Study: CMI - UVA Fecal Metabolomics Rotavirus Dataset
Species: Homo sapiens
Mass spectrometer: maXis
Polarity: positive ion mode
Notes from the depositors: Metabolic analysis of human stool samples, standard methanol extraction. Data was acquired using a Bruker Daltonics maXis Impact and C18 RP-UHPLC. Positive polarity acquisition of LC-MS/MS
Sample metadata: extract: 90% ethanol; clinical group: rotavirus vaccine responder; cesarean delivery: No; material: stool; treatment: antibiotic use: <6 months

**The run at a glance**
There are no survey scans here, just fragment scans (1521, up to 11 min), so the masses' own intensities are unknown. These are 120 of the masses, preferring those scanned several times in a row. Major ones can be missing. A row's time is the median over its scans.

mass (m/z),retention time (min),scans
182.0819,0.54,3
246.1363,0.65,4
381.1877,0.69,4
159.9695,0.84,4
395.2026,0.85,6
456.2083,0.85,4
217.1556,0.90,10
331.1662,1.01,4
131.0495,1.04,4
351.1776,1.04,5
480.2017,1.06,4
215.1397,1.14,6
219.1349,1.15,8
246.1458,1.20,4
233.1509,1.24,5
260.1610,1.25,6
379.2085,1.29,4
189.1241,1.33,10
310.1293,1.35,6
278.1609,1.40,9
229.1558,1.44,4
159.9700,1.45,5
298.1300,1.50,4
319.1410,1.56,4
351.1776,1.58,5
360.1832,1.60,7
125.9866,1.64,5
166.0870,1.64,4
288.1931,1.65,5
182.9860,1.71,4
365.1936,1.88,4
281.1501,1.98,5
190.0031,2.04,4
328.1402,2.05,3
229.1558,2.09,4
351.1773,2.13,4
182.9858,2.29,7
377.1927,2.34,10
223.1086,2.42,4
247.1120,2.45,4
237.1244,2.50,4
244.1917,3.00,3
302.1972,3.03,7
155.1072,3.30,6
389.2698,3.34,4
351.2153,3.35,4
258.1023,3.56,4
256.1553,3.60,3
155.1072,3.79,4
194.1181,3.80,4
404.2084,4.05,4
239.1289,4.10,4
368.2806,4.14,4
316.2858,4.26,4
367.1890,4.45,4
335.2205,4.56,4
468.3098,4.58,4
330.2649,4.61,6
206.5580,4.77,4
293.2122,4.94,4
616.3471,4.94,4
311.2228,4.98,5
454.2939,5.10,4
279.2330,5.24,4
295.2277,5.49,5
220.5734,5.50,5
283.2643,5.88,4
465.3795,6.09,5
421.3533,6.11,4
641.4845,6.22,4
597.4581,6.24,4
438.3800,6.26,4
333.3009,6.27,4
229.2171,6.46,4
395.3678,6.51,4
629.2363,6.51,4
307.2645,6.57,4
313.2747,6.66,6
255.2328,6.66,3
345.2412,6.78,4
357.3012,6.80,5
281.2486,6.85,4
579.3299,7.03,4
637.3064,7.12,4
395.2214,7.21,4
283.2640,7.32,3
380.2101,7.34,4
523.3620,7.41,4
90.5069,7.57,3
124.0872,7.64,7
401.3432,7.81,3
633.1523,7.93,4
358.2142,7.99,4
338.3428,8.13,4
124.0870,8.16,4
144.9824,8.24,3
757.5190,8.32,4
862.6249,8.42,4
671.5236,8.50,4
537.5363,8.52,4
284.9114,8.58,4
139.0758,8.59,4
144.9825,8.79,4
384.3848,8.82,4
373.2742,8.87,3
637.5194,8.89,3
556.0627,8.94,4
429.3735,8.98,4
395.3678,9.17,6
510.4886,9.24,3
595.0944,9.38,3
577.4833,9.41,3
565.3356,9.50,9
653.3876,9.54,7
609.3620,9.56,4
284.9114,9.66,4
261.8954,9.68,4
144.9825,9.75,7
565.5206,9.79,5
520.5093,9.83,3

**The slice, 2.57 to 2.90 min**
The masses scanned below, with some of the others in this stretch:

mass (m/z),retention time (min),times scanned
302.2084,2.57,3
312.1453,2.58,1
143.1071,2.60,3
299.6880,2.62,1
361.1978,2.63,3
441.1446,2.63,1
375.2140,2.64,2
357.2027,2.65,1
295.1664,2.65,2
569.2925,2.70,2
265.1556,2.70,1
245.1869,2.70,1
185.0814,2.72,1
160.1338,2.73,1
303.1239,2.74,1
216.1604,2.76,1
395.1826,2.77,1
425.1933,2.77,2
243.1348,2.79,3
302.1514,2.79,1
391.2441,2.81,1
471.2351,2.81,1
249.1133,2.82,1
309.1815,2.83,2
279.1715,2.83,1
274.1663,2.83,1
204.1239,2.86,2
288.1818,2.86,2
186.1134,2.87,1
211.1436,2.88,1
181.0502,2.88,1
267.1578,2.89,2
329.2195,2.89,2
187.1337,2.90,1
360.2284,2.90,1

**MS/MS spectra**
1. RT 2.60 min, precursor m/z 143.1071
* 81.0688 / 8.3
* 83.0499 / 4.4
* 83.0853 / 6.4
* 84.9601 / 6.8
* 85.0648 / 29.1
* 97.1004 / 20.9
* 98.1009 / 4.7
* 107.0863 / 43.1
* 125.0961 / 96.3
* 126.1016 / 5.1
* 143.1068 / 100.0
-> C8H15O2+; most likely C8H14O2 as [M+H]+. No structure assigned. A better scan would help confirm this.
Peak assignments: 143.1068 C8H15O2+ precursor; 125.0961 C8H13O+ (loss of H2O); 107.0863 C8H11+ (loss of 2 H2O); 97.1004 C7H13+ (loss of CH2O2); 85.0648 C5H9O+ (loss of C3H6O); 83.0853 C6H11+ (loss of C2H4O2); 83.0499 C5H7O+ (loss of C3H8O)
Candidates for C8H14O2 [M+H]+, with the chance of each: 9% gamma-Octanolactone, CCCCC1CCC(=O)O1; 4% 3,6-Octanedione, CCC(=O)CCC(=O)CC; 3% 6-methylheptane-2,5-dione, CC(=O)CCC(=O)C(C)C; 3% 3-methylheptane-2,6-dione, CC(=O)CCC(C)C(C)=O; 3% 2,5-Octanedione, CCCC(=O)CCC(C)=O; 78% something else

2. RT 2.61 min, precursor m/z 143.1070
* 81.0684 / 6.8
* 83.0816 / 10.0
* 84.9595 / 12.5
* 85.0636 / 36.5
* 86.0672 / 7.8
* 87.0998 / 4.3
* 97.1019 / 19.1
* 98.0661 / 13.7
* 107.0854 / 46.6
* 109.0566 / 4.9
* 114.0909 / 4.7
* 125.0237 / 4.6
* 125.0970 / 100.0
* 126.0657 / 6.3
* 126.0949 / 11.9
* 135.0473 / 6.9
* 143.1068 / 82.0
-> Composition C8H15O2+; not identified further. A better scan would help confirm this.
Peak assignments: 143.1068 C8H15O2+ precursor; 125.0970 C8H13O+ (loss of H2O); 107.0854 C8H11+ (loss of 2 H2O); 97.1019 C7H13+ (loss of CH2O2)

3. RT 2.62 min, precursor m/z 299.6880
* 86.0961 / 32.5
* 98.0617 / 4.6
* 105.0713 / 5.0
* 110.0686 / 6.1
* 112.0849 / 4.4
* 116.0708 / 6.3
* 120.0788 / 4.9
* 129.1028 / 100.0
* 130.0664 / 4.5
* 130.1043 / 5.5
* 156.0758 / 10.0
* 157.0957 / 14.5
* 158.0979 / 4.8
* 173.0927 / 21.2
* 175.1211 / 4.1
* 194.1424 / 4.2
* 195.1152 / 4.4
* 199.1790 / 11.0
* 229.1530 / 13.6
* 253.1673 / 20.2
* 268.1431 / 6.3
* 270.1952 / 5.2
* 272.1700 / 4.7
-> By mass alone: 86.0961 C5H12N+.

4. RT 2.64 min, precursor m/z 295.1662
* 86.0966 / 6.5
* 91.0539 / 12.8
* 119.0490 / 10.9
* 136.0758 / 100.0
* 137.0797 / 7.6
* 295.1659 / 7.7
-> [M+H]+ of H-Tyr-Leu-OH (C15H22N2O4); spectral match. CC(C)CC(NC(=O)C(N)Cc1ccc(O)cc1)C(=O)O Ambiguous: H-Tyr-Ile-OH (CCC(C)C(NC(=O)C(N)Cc1ccc(O)cc1)C(=O)O) fits too.
Peak assignments: 295.1659 C15H23N2O4+ precursor; 136.0758 C8H10NO+; 119.0490 C8H7O+; 91.0539 C7H7+; 86.0966 C5H12N+

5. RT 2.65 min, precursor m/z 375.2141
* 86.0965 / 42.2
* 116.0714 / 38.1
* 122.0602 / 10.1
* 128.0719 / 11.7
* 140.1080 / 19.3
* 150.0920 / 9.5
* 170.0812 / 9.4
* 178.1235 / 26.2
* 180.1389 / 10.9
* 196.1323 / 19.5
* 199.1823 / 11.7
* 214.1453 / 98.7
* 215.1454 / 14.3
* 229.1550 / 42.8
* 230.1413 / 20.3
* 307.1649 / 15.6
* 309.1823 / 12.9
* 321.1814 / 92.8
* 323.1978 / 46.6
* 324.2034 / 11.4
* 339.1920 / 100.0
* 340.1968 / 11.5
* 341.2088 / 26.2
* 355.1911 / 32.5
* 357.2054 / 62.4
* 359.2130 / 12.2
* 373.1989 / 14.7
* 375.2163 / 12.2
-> C17H31N2O7+; most likely C17H30N2O7 as [M+H]+. No structure assigned.
Peak assignments: 375.2163 C17H31N2O7+ precursor; 339.1920 C17H27N2O5+ (loss of 2 H2O); 321.1814 C17H25N2O4+ (loss of 3 H2O); 309.1823 C16H25N2O4+; 307.1649 C16H23N2O4+; 230.1413 C14H18N2O+•; 229.1550 C11H21N2O3+; 180.1389 C11H18NO+; 178.1235 C11H16NO+; 170.0812 C8H12NO3+; 150.0920 C9H12NO+; 140.1080 C8H14NO+; 122.0602 C7H8NO+; 116.0714 C5H10NO2+; 86.0965 C5H12N+

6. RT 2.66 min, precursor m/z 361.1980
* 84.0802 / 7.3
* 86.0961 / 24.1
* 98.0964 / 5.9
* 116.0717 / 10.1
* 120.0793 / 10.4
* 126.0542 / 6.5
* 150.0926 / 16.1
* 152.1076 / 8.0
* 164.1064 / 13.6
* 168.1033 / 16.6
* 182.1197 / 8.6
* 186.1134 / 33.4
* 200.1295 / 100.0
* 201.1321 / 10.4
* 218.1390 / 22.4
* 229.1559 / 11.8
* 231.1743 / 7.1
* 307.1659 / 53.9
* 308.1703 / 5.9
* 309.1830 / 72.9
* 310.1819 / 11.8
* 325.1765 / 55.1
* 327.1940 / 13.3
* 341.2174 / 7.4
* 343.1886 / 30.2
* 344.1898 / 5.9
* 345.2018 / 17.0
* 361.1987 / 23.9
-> Composition C16H29N2O7+; not identified further. A better scan would help confirm this.

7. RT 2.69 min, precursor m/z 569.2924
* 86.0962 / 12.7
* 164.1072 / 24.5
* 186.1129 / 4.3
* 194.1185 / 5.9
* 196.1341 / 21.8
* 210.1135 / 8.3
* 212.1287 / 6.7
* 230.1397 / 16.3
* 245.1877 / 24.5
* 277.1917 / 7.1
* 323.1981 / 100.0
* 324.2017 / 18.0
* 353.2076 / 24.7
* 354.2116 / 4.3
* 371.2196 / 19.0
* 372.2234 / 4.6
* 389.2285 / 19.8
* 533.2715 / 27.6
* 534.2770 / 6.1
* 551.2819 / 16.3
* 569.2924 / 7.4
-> Losses from the precursor: H2O to 551.2819, 2 H2O to 533.2715, C6H12O6 to 389.2285. By mass alone: 164.1072 C10H14NO+, 86.0962 C5H12N+.

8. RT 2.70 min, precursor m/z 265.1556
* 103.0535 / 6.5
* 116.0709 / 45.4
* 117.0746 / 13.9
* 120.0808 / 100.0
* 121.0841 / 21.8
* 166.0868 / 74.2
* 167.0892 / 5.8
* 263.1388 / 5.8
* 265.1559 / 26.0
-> Composition C14H21N2O3+; not identified further. Likely class: Carboxylic acids and derivatives.
Peak assignments: 265.1559 C14H21N2O3+ precursor; 166.0868 C9H12NO2+ (loss of C5H9NO); 120.0808 C8H10N+; 116.0709 C5H10NO2+; 103.0535 C8H7+

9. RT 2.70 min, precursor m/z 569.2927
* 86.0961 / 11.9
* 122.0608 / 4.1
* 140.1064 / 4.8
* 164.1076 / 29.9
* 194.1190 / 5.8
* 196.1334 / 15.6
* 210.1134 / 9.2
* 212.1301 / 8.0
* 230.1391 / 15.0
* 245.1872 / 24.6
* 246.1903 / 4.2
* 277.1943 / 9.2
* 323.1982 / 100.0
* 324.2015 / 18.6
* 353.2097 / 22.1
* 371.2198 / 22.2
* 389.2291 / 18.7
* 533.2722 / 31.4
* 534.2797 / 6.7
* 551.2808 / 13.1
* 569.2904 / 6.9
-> Losses from the precursor: H2O to 551.2808, 2 H2O to 533.2722, C6H12O6 to 389.2291, C12H20O10 to 245.1872. By mass alone: 164.1076 C10H14NO+, 86.0961 C5H12N+.

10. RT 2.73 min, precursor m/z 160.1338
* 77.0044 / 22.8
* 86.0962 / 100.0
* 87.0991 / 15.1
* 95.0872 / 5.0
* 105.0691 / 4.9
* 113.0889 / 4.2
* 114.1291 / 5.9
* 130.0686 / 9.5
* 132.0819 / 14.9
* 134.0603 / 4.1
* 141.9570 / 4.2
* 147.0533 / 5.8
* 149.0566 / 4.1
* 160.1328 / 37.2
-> Composition C8H18NO2+; not identified further.
Peak assignments: 160.1328 C8H18NO2+ precursor; 86.0962 C5H12N+ (loss of C3H6O2)

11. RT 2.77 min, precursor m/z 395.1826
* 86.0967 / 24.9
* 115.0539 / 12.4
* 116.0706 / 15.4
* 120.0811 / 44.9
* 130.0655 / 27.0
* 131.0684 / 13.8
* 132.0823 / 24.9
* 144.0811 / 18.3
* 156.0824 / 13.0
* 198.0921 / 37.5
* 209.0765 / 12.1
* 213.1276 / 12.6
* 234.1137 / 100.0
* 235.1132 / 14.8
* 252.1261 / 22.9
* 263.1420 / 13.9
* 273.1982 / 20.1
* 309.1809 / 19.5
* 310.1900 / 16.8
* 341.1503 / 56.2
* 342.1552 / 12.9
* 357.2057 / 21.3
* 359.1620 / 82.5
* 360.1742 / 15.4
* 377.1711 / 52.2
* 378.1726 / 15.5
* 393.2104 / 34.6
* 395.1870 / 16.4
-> C19H27N2O7+; most likely C19H26N2O7 as [M+H]+. No structure assigned.
Peak assignments: 377.1711 C19H25N2O6+ (loss of H2O); 359.1620 C19H23N2O5+ (loss of 2 H2O); 341.1503 C19H21N2O4+ (loss of 3 H2O); 310.1900 C16H26N2O4+•; 309.1809 C16H25N2O4+ (loss of C3H2O3); 252.1261 C16H16N2O+•; 235.1132 C17H15O+; 234.1137 C13H16NO3+; 213.1276 C15H17O+; 209.0765 C6H13N2O6+; 198.0921 C13H12NO+; 144.0811 C10H10N+; 130.0655 C9H8N+; 120.0811 C8H10N+; 116.0706 C5H10NO2+; 115.0539 C9H7+; 86.0967 C5H12N+

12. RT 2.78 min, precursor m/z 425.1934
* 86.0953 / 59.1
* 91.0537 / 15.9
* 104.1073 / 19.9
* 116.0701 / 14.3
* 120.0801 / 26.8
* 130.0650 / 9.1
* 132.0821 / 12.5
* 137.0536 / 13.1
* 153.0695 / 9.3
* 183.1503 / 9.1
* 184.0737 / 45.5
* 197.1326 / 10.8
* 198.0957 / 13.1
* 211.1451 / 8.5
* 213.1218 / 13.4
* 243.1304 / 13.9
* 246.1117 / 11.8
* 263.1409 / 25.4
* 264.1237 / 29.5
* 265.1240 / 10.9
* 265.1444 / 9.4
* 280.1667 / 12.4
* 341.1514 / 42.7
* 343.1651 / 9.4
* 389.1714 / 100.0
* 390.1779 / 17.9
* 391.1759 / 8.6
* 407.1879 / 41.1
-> Losses from the precursor: 2 H2O to 389.1714, C6H10O5 to 263.1409. By mass alone: 130.0650 C9H8N+, 116.0701 C5H10NO2+, 104.1073 C5H14NO+, 91.0537 C7H7+.

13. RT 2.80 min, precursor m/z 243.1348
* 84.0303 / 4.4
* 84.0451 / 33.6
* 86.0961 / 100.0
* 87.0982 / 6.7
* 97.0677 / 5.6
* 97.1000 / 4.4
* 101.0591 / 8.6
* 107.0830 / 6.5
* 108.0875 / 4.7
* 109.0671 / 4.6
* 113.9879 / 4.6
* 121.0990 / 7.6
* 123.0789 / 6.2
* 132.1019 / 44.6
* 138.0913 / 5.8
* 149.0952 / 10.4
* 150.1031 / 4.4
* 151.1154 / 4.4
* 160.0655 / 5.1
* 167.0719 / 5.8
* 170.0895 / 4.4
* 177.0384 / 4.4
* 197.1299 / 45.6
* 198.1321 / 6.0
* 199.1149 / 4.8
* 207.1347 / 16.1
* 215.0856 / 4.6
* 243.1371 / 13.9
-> Best ion formula, uncertain: C11H19N2O4+. This ion alone may not settle the call.
Peak assignments: 243.1371 C11H19N2O4+ precursor; 138.0913 C8H12NO+; 132.1019 C6H14NO2+; 101.0591 C5H9O2+; 86.0961 C5H12N+; 84.0451 C4H6NO+

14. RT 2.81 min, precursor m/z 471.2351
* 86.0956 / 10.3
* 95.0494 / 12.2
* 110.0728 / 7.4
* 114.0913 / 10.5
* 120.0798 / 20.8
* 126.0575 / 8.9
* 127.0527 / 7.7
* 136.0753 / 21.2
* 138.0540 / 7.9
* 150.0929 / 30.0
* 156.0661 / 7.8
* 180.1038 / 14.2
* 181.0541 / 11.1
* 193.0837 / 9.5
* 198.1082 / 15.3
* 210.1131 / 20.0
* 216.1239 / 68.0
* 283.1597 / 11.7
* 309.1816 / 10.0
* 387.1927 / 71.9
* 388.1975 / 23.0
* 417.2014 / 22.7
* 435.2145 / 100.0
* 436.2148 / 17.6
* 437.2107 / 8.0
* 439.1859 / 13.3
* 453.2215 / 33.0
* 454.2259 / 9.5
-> Losses from the precursor: 2 H2O to 435.2145, 3 H2O to 417.2014, C6H10O5 to 309.1816. By mass alone: 156.0661 C7H10NO3+, 95.0494 C6H7O+.

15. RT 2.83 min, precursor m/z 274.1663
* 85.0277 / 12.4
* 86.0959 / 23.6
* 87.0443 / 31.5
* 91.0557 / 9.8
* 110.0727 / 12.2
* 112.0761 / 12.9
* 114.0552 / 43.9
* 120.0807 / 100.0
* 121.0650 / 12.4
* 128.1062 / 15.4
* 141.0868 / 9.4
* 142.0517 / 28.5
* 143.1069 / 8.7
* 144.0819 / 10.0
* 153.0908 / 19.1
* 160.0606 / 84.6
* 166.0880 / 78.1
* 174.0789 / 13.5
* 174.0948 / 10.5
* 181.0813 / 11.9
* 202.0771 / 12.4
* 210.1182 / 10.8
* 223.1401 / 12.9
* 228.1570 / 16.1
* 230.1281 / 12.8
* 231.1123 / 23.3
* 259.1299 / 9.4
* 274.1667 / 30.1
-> C13H24NO5+; most likely C13H23NO5 as [M+H]+. No structure assigned. A better scan would help confirm this.
Peak assignments: 274.1667 C13H24NO5+ precursor; 160.0606 C6H10NO4+; 153.0908 C9H13O2+; 144.0819 C10H10N+; 143.1069 C8H15O2+; 128.1062 C7H14NO+; 121.0650 C8H9O+; 120.0807 C8H10N+; 114.0552 C5H8NO2+; 112.0761 C6H10NO+; 87.0443 C4H7O2+; 86.0959 C5H12N+; 85.0277 C4H5O2+

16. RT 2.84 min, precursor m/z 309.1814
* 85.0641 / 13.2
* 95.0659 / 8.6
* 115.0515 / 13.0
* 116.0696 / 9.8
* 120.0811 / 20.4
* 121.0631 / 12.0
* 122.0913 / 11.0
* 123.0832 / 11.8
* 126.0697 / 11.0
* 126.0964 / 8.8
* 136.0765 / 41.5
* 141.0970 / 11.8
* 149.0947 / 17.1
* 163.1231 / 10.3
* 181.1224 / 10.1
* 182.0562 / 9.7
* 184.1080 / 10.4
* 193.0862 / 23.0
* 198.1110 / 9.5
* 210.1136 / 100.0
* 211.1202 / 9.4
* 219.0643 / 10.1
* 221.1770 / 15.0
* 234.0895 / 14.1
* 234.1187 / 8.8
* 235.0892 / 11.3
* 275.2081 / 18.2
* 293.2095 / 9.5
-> Best ion formula, uncertain: C16H25N2O4+.
Peak assignments: 234.0895 C13H14O4+•; 221.1770 C14H23NO+•; 210.1136 C11H16NO3+ (loss of C5H9NO); 193.0862 C11H13O3+; 181.1224 C11H17O2+; 163.1231 C10H15N2+; 136.0765 C8H10NO+; 120.0811 C8H10N+; 85.0641 C5H9O+

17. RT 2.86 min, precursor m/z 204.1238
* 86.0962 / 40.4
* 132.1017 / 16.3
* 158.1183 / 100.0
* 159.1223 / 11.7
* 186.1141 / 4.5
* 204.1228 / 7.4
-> Composition C9H18NO4+; not identified further.
Peak assignments: 204.1228 C9H18NO4+ precursor; 158.1183 C8H16NO2+ (loss of CH2O2); 132.1017 C6H14NO2+ (loss of C3H4O2); 86.0962 C5H12N+

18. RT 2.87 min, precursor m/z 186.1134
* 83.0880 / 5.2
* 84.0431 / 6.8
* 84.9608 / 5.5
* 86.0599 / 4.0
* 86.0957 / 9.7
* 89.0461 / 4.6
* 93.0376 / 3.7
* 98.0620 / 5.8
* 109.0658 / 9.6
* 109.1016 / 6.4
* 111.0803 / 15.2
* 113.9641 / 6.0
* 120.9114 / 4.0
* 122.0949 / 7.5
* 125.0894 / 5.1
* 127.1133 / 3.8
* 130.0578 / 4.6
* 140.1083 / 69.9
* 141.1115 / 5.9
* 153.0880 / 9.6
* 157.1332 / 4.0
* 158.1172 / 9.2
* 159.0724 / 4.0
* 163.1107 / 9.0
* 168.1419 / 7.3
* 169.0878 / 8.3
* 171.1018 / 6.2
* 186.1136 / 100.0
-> C9H16NO3+; most likely C9H15NO3 as [M+H]+. No structure assigned.

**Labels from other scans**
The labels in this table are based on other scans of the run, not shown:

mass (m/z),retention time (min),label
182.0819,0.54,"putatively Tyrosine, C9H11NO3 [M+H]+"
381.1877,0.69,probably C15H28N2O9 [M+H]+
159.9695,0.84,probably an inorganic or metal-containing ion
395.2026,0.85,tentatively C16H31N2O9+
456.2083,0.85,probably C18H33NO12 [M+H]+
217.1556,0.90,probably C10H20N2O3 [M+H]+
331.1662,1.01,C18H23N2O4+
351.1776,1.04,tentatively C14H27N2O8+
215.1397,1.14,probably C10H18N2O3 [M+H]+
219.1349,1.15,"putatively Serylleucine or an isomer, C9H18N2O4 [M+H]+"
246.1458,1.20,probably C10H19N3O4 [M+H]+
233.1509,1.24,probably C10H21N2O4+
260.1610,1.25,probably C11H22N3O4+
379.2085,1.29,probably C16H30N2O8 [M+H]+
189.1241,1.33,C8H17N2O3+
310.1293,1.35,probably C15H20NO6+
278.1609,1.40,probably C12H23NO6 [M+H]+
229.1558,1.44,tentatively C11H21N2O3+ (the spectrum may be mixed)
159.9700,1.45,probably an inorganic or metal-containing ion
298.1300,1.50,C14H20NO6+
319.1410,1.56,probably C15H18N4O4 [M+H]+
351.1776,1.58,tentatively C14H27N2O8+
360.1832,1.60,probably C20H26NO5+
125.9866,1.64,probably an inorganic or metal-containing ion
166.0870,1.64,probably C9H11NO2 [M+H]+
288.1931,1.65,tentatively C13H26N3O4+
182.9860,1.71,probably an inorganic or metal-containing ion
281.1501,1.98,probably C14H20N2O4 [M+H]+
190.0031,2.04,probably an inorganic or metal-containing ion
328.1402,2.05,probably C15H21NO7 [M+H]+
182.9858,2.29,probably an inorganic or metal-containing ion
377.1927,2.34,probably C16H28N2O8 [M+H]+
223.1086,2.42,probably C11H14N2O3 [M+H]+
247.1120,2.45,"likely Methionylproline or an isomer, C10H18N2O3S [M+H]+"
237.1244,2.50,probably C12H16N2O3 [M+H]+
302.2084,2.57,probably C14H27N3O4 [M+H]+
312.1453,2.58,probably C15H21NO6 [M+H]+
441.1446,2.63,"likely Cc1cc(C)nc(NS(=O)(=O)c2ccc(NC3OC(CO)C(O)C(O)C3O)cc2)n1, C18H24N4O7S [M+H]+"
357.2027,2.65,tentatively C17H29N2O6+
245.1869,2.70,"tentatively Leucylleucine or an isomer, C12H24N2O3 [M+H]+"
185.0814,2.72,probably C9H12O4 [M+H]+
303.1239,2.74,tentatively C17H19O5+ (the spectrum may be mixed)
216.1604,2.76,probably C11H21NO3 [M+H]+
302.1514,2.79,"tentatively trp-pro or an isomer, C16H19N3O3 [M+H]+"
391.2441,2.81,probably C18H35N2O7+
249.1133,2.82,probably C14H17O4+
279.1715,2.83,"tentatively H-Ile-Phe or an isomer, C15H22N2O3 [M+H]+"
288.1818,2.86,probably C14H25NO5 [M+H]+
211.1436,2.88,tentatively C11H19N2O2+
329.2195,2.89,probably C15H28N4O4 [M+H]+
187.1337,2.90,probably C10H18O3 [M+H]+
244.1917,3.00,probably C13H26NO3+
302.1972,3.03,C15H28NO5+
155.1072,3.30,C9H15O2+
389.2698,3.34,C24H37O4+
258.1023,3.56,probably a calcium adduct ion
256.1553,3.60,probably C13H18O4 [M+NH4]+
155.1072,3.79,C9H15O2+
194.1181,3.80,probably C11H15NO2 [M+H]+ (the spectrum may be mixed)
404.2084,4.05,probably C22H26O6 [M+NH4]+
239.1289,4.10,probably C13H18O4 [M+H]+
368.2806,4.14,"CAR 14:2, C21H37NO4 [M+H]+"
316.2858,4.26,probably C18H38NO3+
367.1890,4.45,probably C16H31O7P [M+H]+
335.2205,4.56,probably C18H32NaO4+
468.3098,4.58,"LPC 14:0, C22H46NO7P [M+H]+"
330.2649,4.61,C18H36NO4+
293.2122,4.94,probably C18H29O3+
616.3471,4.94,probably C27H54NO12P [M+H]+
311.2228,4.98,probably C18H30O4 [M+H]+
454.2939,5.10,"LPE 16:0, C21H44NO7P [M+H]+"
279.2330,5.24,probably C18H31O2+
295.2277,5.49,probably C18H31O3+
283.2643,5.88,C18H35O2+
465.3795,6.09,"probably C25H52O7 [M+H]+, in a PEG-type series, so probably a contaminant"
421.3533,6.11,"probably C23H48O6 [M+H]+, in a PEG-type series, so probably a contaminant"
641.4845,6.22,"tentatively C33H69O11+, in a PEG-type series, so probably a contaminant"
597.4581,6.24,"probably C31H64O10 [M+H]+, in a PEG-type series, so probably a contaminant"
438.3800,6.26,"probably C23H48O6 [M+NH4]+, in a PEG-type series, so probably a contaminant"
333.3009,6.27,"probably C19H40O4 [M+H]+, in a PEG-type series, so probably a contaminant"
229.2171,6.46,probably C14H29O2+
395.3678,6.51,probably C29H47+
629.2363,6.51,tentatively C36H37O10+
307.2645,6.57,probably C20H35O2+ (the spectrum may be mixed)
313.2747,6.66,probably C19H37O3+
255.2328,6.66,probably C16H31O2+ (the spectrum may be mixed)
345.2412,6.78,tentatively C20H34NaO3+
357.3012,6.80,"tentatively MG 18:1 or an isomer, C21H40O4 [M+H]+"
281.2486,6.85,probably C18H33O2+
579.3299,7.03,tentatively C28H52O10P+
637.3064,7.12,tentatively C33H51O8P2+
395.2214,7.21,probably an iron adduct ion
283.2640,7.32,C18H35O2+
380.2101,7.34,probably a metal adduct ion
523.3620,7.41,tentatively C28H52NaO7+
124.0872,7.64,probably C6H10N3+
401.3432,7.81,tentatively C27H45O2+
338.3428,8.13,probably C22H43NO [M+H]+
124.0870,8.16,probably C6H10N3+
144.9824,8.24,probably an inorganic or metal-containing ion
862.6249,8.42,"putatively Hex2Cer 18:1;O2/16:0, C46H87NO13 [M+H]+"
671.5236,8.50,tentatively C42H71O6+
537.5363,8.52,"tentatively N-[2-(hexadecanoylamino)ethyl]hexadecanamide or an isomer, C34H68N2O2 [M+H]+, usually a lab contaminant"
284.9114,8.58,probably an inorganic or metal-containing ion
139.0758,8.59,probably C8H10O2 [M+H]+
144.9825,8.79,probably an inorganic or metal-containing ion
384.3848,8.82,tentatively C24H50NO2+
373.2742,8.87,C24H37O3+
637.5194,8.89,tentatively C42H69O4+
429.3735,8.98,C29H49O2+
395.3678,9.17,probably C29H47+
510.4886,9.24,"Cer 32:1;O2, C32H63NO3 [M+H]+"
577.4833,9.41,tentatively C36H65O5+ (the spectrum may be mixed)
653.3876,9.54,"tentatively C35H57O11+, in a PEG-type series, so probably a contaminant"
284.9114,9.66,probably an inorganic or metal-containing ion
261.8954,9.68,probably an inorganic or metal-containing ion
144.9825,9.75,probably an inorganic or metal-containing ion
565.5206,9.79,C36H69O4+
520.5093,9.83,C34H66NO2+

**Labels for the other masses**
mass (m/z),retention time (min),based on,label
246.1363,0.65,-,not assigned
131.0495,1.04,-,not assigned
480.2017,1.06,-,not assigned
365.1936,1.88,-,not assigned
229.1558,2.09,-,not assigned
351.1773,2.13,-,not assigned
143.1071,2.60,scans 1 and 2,probably C8H14O2 [M+H]+
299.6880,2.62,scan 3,not assigned
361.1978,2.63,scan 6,probably C16H29N2O7+
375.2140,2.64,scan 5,probably C17H30N2O7 [M+H]+
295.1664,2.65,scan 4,"putatively H-Tyr-Leu-OH or an isomer, C15H22N2O4 [M+H]+"
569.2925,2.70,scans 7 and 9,not assigned
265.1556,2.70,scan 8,C14H21N2O3+
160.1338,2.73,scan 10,C8H18NO2+
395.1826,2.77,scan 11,probably C19H26N2O7 [M+H]+
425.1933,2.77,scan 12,not assigned
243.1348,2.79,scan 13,tentatively C11H19N2O4+
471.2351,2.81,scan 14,not assigned
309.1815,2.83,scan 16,tentatively C16H25N2O4+
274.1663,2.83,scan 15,probably C13H23NO5 [M+H]+
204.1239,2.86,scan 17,C9H18NO4+
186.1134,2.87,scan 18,probably C9H15NO3 [M+H]+
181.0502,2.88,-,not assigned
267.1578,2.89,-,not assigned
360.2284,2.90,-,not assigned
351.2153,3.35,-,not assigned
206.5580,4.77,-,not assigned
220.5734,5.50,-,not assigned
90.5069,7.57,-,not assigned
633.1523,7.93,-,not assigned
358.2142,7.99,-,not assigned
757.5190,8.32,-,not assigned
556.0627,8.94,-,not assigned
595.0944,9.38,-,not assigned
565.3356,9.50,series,"likely a PEG-type polymer or detergent, one of a series with steps of C2H4O"
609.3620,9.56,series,"likely a PEG-type polymer or detergent, one of a series with steps of C2H4O"